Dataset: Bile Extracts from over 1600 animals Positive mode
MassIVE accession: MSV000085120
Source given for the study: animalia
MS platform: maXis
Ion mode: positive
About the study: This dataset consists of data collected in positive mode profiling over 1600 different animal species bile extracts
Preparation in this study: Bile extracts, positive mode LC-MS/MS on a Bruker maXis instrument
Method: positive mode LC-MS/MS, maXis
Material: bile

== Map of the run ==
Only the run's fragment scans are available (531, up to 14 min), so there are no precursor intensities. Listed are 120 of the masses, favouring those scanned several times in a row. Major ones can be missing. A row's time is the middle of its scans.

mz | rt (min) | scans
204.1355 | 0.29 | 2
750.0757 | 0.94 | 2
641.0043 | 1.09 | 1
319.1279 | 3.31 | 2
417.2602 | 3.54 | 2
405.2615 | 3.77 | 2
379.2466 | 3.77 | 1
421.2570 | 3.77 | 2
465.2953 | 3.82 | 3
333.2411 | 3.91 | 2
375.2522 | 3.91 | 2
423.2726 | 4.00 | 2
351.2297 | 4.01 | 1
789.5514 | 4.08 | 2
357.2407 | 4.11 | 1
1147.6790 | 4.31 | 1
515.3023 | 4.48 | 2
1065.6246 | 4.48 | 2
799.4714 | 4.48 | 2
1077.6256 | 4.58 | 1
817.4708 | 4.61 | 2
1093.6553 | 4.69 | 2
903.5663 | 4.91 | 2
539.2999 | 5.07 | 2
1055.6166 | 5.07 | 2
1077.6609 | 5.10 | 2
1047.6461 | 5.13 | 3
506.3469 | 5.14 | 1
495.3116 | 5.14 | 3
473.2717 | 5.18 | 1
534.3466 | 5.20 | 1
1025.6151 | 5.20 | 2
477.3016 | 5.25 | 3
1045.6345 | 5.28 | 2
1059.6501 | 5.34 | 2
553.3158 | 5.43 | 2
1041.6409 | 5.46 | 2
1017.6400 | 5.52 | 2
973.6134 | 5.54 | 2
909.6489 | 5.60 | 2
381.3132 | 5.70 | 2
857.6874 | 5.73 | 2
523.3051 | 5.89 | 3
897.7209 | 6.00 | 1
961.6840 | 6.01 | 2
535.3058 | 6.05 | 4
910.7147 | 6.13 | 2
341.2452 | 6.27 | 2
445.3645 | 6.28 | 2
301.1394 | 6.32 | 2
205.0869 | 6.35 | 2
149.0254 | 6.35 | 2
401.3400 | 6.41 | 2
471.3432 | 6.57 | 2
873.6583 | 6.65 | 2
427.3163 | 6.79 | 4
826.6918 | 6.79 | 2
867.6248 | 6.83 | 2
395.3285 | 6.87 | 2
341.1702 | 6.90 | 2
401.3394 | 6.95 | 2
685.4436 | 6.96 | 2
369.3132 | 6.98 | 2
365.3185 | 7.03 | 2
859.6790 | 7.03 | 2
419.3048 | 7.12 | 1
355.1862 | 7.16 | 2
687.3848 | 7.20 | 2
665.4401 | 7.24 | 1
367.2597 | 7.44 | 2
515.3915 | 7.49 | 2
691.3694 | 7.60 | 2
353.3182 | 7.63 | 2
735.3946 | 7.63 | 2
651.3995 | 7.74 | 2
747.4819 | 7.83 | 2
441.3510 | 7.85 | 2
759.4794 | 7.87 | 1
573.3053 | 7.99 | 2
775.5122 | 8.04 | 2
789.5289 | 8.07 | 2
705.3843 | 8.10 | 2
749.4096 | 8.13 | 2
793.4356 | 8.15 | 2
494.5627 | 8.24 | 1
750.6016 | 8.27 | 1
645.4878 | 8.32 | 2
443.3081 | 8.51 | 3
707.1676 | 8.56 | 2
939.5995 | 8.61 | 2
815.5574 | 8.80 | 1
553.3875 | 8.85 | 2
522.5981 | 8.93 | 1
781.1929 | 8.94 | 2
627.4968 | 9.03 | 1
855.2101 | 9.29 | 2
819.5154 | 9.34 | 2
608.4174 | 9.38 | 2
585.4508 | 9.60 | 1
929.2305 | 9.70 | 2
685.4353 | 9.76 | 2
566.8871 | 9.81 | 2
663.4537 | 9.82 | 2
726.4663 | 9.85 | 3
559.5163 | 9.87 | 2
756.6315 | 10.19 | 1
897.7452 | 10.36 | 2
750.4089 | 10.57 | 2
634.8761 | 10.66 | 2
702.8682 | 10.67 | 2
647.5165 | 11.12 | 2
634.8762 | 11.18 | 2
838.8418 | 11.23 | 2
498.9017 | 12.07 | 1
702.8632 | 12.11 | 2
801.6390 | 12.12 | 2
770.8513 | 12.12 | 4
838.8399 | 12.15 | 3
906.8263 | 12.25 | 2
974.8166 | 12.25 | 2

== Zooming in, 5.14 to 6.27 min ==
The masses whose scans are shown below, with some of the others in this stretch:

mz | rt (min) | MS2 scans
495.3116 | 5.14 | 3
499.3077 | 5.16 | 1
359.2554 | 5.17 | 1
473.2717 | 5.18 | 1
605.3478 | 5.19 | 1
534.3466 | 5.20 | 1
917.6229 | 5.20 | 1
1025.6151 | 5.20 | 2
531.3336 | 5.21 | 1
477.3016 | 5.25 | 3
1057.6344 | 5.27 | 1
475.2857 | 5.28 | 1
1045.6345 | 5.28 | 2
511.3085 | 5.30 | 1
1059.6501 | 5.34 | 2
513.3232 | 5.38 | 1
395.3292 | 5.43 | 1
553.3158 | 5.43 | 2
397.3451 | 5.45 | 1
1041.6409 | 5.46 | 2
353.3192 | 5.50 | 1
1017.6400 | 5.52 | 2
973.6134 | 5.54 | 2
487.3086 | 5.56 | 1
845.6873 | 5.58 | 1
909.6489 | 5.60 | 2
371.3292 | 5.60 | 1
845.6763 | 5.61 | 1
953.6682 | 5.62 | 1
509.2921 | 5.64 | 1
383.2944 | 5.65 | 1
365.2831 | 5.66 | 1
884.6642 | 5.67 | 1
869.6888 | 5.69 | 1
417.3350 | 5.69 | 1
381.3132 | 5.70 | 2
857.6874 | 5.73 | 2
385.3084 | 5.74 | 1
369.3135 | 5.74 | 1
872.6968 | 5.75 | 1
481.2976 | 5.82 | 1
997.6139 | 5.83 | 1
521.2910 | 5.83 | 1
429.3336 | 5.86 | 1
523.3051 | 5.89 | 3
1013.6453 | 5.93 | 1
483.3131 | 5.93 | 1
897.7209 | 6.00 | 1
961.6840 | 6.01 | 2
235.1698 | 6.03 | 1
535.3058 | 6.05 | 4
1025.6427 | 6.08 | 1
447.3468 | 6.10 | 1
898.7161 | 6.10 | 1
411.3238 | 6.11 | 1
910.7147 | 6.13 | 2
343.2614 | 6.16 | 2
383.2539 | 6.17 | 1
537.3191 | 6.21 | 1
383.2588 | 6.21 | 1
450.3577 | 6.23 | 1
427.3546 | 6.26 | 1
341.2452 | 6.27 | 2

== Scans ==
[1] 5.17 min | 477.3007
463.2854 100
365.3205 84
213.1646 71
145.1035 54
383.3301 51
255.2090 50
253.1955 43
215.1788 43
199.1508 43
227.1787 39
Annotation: Best ion formula, uncertain: C28H45O4S+. This ion alone may not settle the call.
Peak formulas, by exact mass:
  m/z 463.2854 C27H43O4S+ loss of CH2
  m/z 383.3301 C27H43O+ loss of CH2O3S
  m/z 255.2090 C19H27+
  m/z 253.1955 C19H25+
  m/z 227.1787 C17H23+
  m/z 215.1788 C16H23+
  m/z 213.1646 C16H21+
  m/z 199.1508 C12H23S+
  m/z 145.1035 C8H17S+

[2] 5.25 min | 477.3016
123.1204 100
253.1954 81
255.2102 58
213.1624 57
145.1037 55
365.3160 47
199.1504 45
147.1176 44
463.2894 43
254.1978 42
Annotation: By mass alone: 147.1176 C11H15+.

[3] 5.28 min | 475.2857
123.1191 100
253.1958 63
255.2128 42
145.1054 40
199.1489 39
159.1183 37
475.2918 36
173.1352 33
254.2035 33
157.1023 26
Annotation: Best ion formula, uncertain: C24H44O7P+. This ion alone may not settle the call.
Peak formulas, by exact mass:
  m/z 255.2128 C19H27+
  m/z 253.1958 C19H25+
  m/z 199.1489 C15H19+
  m/z 157.1023 C12H13+

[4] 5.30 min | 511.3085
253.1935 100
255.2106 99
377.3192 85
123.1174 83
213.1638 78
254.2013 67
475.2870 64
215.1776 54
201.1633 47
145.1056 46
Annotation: Best ion formula, uncertain: C28H47O6S+. Likely class: Steroids and steroid derivatives.
Peak formulas, by exact mass:
  m/z 475.2870 C28H43O4S+ loss of 2 H2O
  m/z 255.2106 C19H27+
  m/z 253.1935 C19H25+
  m/z 215.1776 C16H23+
  m/z 213.1638 C16H21+
  m/z 201.1633 C15H21+
  m/z 145.1056 C8H17S+
  m/z 123.1174 C9H15+

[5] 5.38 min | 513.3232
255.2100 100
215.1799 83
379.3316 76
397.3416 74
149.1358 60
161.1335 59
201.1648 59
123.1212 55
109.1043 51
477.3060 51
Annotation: Best ion formula, uncertain: C28H49O6S+. Likely class: Steroids and steroid derivatives.
Peak formulas, by exact mass:
  m/z 477.3060 C28H45O4S+ loss of 2 H2O
  m/z 255.2100 C19H27+
  m/z 215.1799 C16H23+
  m/z 201.1648 C15H21+
  m/z 161.1335 C12H17+

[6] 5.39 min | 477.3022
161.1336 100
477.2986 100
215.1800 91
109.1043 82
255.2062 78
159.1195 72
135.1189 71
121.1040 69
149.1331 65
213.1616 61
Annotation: By mass alone: 149.1331 C11H17+.

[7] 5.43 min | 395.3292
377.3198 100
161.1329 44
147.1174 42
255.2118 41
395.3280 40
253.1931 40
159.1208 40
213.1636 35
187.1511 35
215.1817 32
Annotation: Mass differences fit H2O to 377.3198. By mass alone: 161.1329 C12H17+, 147.1174 C11H15+.

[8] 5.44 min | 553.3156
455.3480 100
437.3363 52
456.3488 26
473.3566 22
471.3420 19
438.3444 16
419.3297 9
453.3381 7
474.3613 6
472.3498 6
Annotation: C28H50NaO7S+; most likely C28H50O7S as [M+Na]+. No structure assigned. Likely class: Steroids and steroid derivatives.
Peak formulas, by exact mass:
  m/z 473.3566 C28H50NaO4+ loss of SO3
  m/z 471.3420 C28H48NaO4+ loss of H2O3S
  m/z 455.3480 C28H48NaO3+ loss of H2O4S

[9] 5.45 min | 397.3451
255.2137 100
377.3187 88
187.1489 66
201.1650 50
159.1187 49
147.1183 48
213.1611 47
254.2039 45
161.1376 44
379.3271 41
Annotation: Best ion formula, uncertain: C28H45O+. Some main peaks are unassigned, so the spectrum may be mixed.

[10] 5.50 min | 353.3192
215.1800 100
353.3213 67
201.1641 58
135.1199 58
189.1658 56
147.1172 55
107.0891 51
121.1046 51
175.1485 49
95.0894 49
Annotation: Best ion formula, uncertain: C26H41+. Some main peaks are unassigned, so the spectrum may be mixed.

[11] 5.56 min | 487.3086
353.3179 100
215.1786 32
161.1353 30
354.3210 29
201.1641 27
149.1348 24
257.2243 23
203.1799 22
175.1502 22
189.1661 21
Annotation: Best ion formula, uncertain: C26H47O6S+. This ion alone may not settle the call.
Peak formulas, by exact mass:
  m/z 257.2243 C19H29+
  m/z 215.1786 C16H23+
  m/z 203.1799 C15H23+
  m/z 201.1641 C15H21+
  m/z 189.1661 C11H25S+
  m/z 175.1502 C10H23S+
  m/z 161.1353 C9H21S+

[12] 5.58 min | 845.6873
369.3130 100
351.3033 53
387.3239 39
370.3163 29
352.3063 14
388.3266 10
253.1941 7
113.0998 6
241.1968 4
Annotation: Best ion formula, uncertain: C52H93O8+. This ion alone may not settle the call.
Peak formulas, by exact mass:
  m/z 387.3239 C26H43O2+
  m/z 369.3130 C26H41O+
  m/z 351.3033 C26H39+
  m/z 253.1941 C19H25+
  m/z 241.1968 C18H25+

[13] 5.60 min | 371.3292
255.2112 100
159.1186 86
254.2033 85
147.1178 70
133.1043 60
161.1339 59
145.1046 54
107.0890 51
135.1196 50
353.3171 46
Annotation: Best ion formula, uncertain: C21H43N2O3+. A better scan would help confirm this. Some main peaks are unassigned, so the spectrum may be mixed.

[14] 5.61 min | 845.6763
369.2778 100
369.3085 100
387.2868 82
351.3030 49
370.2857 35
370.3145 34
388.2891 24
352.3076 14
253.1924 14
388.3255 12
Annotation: Best ion formula, uncertain: C52H93O8+. This ion alone may not settle the call.
Peak formulas, by exact mass:
  m/z 387.2868 C25H39O3+
  m/z 369.2778 C25H37O2+
  m/z 351.3030 C26H39+
  m/z 253.1924 C19H25+

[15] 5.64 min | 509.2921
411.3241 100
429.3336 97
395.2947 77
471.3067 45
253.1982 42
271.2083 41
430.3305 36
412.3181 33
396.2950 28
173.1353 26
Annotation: Best ion formula, uncertain: C28H45O6S+. Likely class: Steroids and steroid derivatives.
Peak formulas, by exact mass:
  m/z 429.3336 C28H45O3+ loss of SO3
  m/z 411.3241 C28H43O2+ loss of H2O4S
  m/z 271.2083 C16H31OS+
  m/z 253.1982 C16H29S+
  m/z 173.1353 C10H21S+

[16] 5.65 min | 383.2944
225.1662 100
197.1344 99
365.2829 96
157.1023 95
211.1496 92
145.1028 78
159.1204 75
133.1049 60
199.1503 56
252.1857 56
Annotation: Best ion formula, uncertain: C26H39O2+. A better scan would help confirm this. Some main peaks are unassigned, so the spectrum may be mixed.

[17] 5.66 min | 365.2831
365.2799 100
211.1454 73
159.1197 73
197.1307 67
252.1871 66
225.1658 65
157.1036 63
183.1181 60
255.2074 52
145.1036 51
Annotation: Unknown.

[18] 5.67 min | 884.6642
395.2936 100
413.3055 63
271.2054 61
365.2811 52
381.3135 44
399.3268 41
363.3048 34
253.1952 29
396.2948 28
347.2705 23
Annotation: [2M+NH4]+ of C26H43NO4; probably Glycolithocholic acid, CC(CCC(=O)NCC(=O)O)C1CCC2C3CCC4CC(O)CCC4(C)C3CCC12C or a near isomer. This ion alone may not settle the call.
Peak formulas, by exact mass:
  m/z 413.3055 C27H41O3+
  m/z 399.3268 C27H43O2+
  m/z 363.3048 C27H39+
  m/z 271.2054 C19H27O+
  m/z 253.1952 C19H25+

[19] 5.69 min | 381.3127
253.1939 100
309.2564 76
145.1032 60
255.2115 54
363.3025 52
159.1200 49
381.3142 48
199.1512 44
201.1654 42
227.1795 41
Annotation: Best ion formula, uncertain: C27H41O+.

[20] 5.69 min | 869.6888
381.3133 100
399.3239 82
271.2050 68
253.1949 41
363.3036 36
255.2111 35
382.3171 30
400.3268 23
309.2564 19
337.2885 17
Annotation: C54H93O8+; most likely C27H46O4 as [2M+H]+. No structure assigned. This ion alone may not settle the call.
Peak formulas, by exact mass:
  m/z 399.3239 C27H43O2+
  m/z 381.3133 C27H41O+
  m/z 363.3036 C27H39+
  m/z 337.2885 C25H37+
  m/z 309.2564 C23H33+
  m/z 271.2050 C19H27O+
  m/z 255.2111 C19H27+
  m/z 253.1949 C19H25+

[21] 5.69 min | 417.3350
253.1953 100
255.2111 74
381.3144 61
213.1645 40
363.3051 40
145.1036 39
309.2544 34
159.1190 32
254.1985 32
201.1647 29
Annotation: Elutes with scan 20, and the two masses fit one molecule, C27H46O4, as [2M+H]+ there and [M+H-H2O]+ here. So this ion is probably C27H45O3+.

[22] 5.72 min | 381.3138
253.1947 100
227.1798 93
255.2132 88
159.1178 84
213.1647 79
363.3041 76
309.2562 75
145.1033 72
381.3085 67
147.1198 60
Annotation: Mass differences fit H2O to 363.3041.

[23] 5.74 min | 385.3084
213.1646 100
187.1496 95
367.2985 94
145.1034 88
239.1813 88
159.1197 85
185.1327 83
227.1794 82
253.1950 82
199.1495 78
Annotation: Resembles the [M+H-2H2O]+ spectrum of Varanic acid (CC(CCC(O)C(C)C(=O)O)C1CCC2C3C(O)CC4CC(O)CCC4(C)C3CC(O)C12C, m/z 431.3156); the precursor differs by -CH2O2. (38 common, 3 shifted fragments) That gives C26H41O2+. The formula is firmer than the structure.
Peak formulas, by exact mass:
  m/z 367.2985 C26H39O+ loss of H2O
  m/z 253.1950 C19H25+
  m/z 239.1813 C18H23+
  m/z 227.1794 C17H23+
  m/z 213.1646 C16H21+
  m/z 199.1495 C15H19+
  m/z 187.1496 C14H19+
  m/z 185.1327 C14H17+

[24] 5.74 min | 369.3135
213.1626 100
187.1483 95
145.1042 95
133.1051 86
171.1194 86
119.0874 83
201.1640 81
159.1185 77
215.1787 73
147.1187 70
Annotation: Composition C26H41O+; not identified further.

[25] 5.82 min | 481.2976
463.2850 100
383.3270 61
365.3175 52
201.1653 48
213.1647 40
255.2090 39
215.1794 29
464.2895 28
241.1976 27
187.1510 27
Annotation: Level 3: related to the [M+H-2H2O]+ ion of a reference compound, CC(CCCC(C)(O)COS(=O)(=O)O)C1CCC2C3C(O)CC4CC(O)CCC4(C)C3CC(O)C12C, with -O (-15.9949 Da). 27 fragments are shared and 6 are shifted. That gives C27H45O5S+. The link is tentative.
Peak formulas, by exact mass:
  m/z 463.2850 C27H43O4S+ loss of H2O
  m/z 383.3270 C27H43O+ loss of H2O4S
  m/z 255.2090 C19H27+
  m/z 241.1976 C15H29S+
  m/z 215.1794 C16H23+
  m/z 213.1647 C16H21+
  m/z 187.1510 C11H23S+

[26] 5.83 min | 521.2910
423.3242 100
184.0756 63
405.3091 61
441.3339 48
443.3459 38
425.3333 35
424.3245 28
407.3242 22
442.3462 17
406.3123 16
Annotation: Mass differences fit SO3 to 441.3339.

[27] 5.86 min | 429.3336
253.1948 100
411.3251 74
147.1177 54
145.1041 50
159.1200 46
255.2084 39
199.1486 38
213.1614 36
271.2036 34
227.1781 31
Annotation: [M+H-2H2O]+ of C28H48O5; a weak lead is CC(CCCC(C)C1CCC2C3C(O)CC4CC(O)CCC4(C)C3CC(O)C12C)CC(=O)O or something close to it. Likely class: Steroids and steroid derivatives.
Peak formulas, by exact mass:
  m/z 411.3251 C28H43O2+ loss of H2O
  m/z 271.2036 C19H27O+
  m/z 255.2084 C19H27+
  m/z 253.1948 C19H25+
  m/z 227.1781 C17H23+
  m/z 213.1614 C16H21+
  m/z 199.1486 C15H19+
  m/z 147.1177 C11H15+

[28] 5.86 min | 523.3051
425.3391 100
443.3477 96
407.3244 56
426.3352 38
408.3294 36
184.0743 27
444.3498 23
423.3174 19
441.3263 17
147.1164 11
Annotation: C27H48NaO6S+; most likely C27H48O6S as [M+Na]+. No structure assigned. Likely class: Steroids and steroid derivatives.
Peak formulas, by exact mass:
  m/z 443.3477 C27H48NaO3+ loss of SO3
  m/z 425.3391 C27H46NaO2+ loss of H2O4S
  m/z 147.1164 C11H15+
Structure candidates for C27H48O6S [M+Na]+, most likely first:
  0.11 CC(C)CCCC(C)C1CCC2C3C(O)CC4CC(OS(=O)(=O)O)CCC4(C)C3CC(O)C12C (in silico)
  0.05 CC(C)CCCC(C)C1CCC2C3CC(O)C4(O)CC(OS(=O)(=O)O)CCC4(C)C3CCC12C
  0.84 something else

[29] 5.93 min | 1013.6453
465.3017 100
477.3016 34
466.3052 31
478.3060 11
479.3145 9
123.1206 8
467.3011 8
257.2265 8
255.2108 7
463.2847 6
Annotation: Composition C48H100N2NaO14P2+; not identified further. A better scan would help confirm this.
Peak formulas, by exact mass:
  m/z 257.2265 C19H29+

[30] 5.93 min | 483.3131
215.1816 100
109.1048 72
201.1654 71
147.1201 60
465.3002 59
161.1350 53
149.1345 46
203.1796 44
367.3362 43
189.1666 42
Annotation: Best ion formula, uncertain: C27H47O5S+. This ion alone may not settle the call.
Peak formulas, by exact mass:
  m/z 465.3002 C27H45O4S+ loss of H2O
  m/z 367.3362 C24H47S+
  m/z 215.1816 C13H27S+
  m/z 203.1796 C15H23+
  m/z 189.1666 C11H25S+
  m/z 161.1350 C9H21S+
  m/z 147.1201 C8H19S+

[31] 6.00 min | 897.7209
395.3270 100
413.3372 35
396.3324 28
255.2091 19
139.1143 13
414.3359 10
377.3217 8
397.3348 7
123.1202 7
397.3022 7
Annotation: Best ion formula, uncertain: C56H97O8+. This ion alone may not settle the call.
Peak formulas, by exact mass:
  m/z 413.3372 C28H45O2+
  m/z 395.3270 C28H43O+
  m/z 377.3217 C28H41+
  m/z 255.2091 C19H27+

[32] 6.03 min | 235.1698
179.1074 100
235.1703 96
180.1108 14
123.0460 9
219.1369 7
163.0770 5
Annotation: C15H23O2+; most likely C15H22O2 as [M+H]+. No structure assigned. A better scan would help confirm this.
Peak formulas, by exact mass:
  m/z 235.1703 precursor
  m/z 219.1369 C14H19O2+ loss of CH4
  m/z 179.1074 C11H15O2+ loss of C4H8

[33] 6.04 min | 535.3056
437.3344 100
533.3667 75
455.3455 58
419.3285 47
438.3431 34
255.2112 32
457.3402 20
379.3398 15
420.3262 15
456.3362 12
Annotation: No confident match or formula.

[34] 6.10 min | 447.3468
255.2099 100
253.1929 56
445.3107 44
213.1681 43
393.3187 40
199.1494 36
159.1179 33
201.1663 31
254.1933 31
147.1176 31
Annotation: Composition C28H47O4+; not identified further.

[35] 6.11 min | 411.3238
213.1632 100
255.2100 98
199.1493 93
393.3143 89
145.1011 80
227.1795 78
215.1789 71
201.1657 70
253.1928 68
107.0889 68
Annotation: Best ion formula, uncertain: C28H43O2+.
Peak formulas, by exact mass:
  m/z 393.3143 C28H41O+ loss of H2O
  m/z 255.2100 C19H27+
  m/z 253.1928 C19H25+
  m/z 227.1795 C17H23+
  m/z 215.1789 C16H23+
  m/z 213.1632 C16H21+
  m/z 199.1493 C15H19+
  m/z 145.1011 C11H13+

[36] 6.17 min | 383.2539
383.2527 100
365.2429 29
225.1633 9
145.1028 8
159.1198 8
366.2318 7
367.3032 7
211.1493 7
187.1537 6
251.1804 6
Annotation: Mass differences fit H2O to 365.2429.

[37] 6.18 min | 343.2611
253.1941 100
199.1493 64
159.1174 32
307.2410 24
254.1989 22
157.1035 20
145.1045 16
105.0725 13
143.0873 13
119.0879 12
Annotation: Best ion formula, uncertain: C23H35O2+.
Peak formulas, by exact mass:
  m/z 307.2410 C23H31+ loss of 2 H2O
  m/z 253.1941 C19H25+ loss of C4H10O2
  m/z 199.1493 C15H19+
  m/z 159.1174 C12H15+

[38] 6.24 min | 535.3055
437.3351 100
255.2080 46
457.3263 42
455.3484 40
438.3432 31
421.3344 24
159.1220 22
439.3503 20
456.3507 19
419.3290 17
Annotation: Best ion formula, uncertain: C28H48NaO6S+. Likely class: Steroids and steroid derivatives.
Peak formulas, by exact mass:
  m/z 457.3263 C27H46NaO4+ loss of CH2O2S
  m/z 455.3484 C28H48NaO3+ loss of SO3
  m/z 439.3503 C28H48NaO2+ loss of O4S
  m/z 437.3351 C28H46NaO2+ loss of H2O4S
  m/z 421.3344 C26H45O4+
  m/z 419.3290 C25H48NaOS+

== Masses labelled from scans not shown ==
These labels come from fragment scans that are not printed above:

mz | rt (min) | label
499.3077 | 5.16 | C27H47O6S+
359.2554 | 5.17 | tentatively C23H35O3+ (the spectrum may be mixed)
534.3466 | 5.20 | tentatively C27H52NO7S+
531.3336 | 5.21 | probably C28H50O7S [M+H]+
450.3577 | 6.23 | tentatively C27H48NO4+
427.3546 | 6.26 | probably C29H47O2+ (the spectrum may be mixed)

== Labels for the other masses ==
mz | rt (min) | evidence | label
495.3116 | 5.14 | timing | probably [M+H-2H2O]+ of the molecule that gives 531.3336 (C28H50O7S)
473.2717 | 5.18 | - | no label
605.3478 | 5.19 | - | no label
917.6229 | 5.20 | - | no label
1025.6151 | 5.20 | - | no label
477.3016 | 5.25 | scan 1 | tentatively C28H45O4S+
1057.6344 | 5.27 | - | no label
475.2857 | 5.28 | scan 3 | tentatively C24H44O7P+
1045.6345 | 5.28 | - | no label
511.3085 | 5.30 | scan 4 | tentatively C28H47O6S+
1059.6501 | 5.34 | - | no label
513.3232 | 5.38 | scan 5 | tentatively C28H49O6S+
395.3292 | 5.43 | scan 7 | no label
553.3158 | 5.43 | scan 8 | probably C28H50O7S [M+Na]+
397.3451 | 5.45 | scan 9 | tentatively C28H45O+ (the spectrum may be mixed)
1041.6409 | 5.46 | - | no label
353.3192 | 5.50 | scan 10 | tentatively C26H41+ (the spectrum may be mixed)
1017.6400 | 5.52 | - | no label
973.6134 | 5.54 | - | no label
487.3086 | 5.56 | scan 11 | tentatively C26H47O6S+
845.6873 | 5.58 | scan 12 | tentatively C52H93O8+
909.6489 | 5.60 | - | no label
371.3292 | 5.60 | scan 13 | tentatively C21H43N2O3+ (the spectrum may be mixed)
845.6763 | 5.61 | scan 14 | tentatively C52H93O8+
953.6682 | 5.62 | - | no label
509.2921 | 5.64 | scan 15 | tentatively C28H45O6S+
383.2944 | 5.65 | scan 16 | tentatively C26H39O2+ (the spectrum may be mixed)
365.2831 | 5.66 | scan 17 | no label
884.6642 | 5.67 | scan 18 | likely Glycolithocholic acid or an isomer, C26H43NO4 [2M+NH4]+
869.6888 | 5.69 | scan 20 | probably C27H46O4 [2M+H]+
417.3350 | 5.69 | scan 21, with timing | probably [M+H-H2O]+ of the molecule that gives 869.6888 (C27H46O4)
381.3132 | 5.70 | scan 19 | tentatively C27H41O+
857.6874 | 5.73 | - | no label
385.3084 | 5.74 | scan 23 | C26H41O2+
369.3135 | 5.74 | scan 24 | probably C26H41O+
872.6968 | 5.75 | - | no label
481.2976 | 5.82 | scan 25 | C27H45O5S+
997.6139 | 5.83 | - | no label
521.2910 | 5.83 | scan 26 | no label
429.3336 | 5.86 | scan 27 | tentatively CC(CCCC(C)C1CCC2C3C(O)CC4CC(O)CCC4(C)C3CC(O)C12C)CC(=O)O or an isomer, C28H48O5 [M+H-2H2O]+
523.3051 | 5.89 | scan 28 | probably C27H48O6S [M+Na]+
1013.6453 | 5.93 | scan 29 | probably C48H100N2NaO14P2+
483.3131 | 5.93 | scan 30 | tentatively C27H47O5S+
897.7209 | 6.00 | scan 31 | tentatively C56H97O8+
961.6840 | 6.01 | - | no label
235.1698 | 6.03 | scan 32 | probably C15H22O2 [M+H]+
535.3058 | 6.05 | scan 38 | tentatively C28H48NaO6S+
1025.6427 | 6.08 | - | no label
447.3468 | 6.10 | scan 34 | probably C28H47O4+
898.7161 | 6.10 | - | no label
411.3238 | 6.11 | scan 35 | tentatively C28H43O2+
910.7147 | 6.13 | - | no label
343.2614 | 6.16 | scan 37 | tentatively C23H35O2+
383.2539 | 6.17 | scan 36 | no label
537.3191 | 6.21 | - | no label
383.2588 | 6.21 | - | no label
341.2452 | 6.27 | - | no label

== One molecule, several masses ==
- At 5.21 min, 2 masses probably come from one molecule, C28H50O7S: 531.3336 [M+H]+ and 495.3116 [M+H-2H2O]+.
- At 5.69 min, 2 masses probably come from one molecule, C27H46O4: 869.6888 [2M+H]+ and 417.3350 [M+H-H2O]+.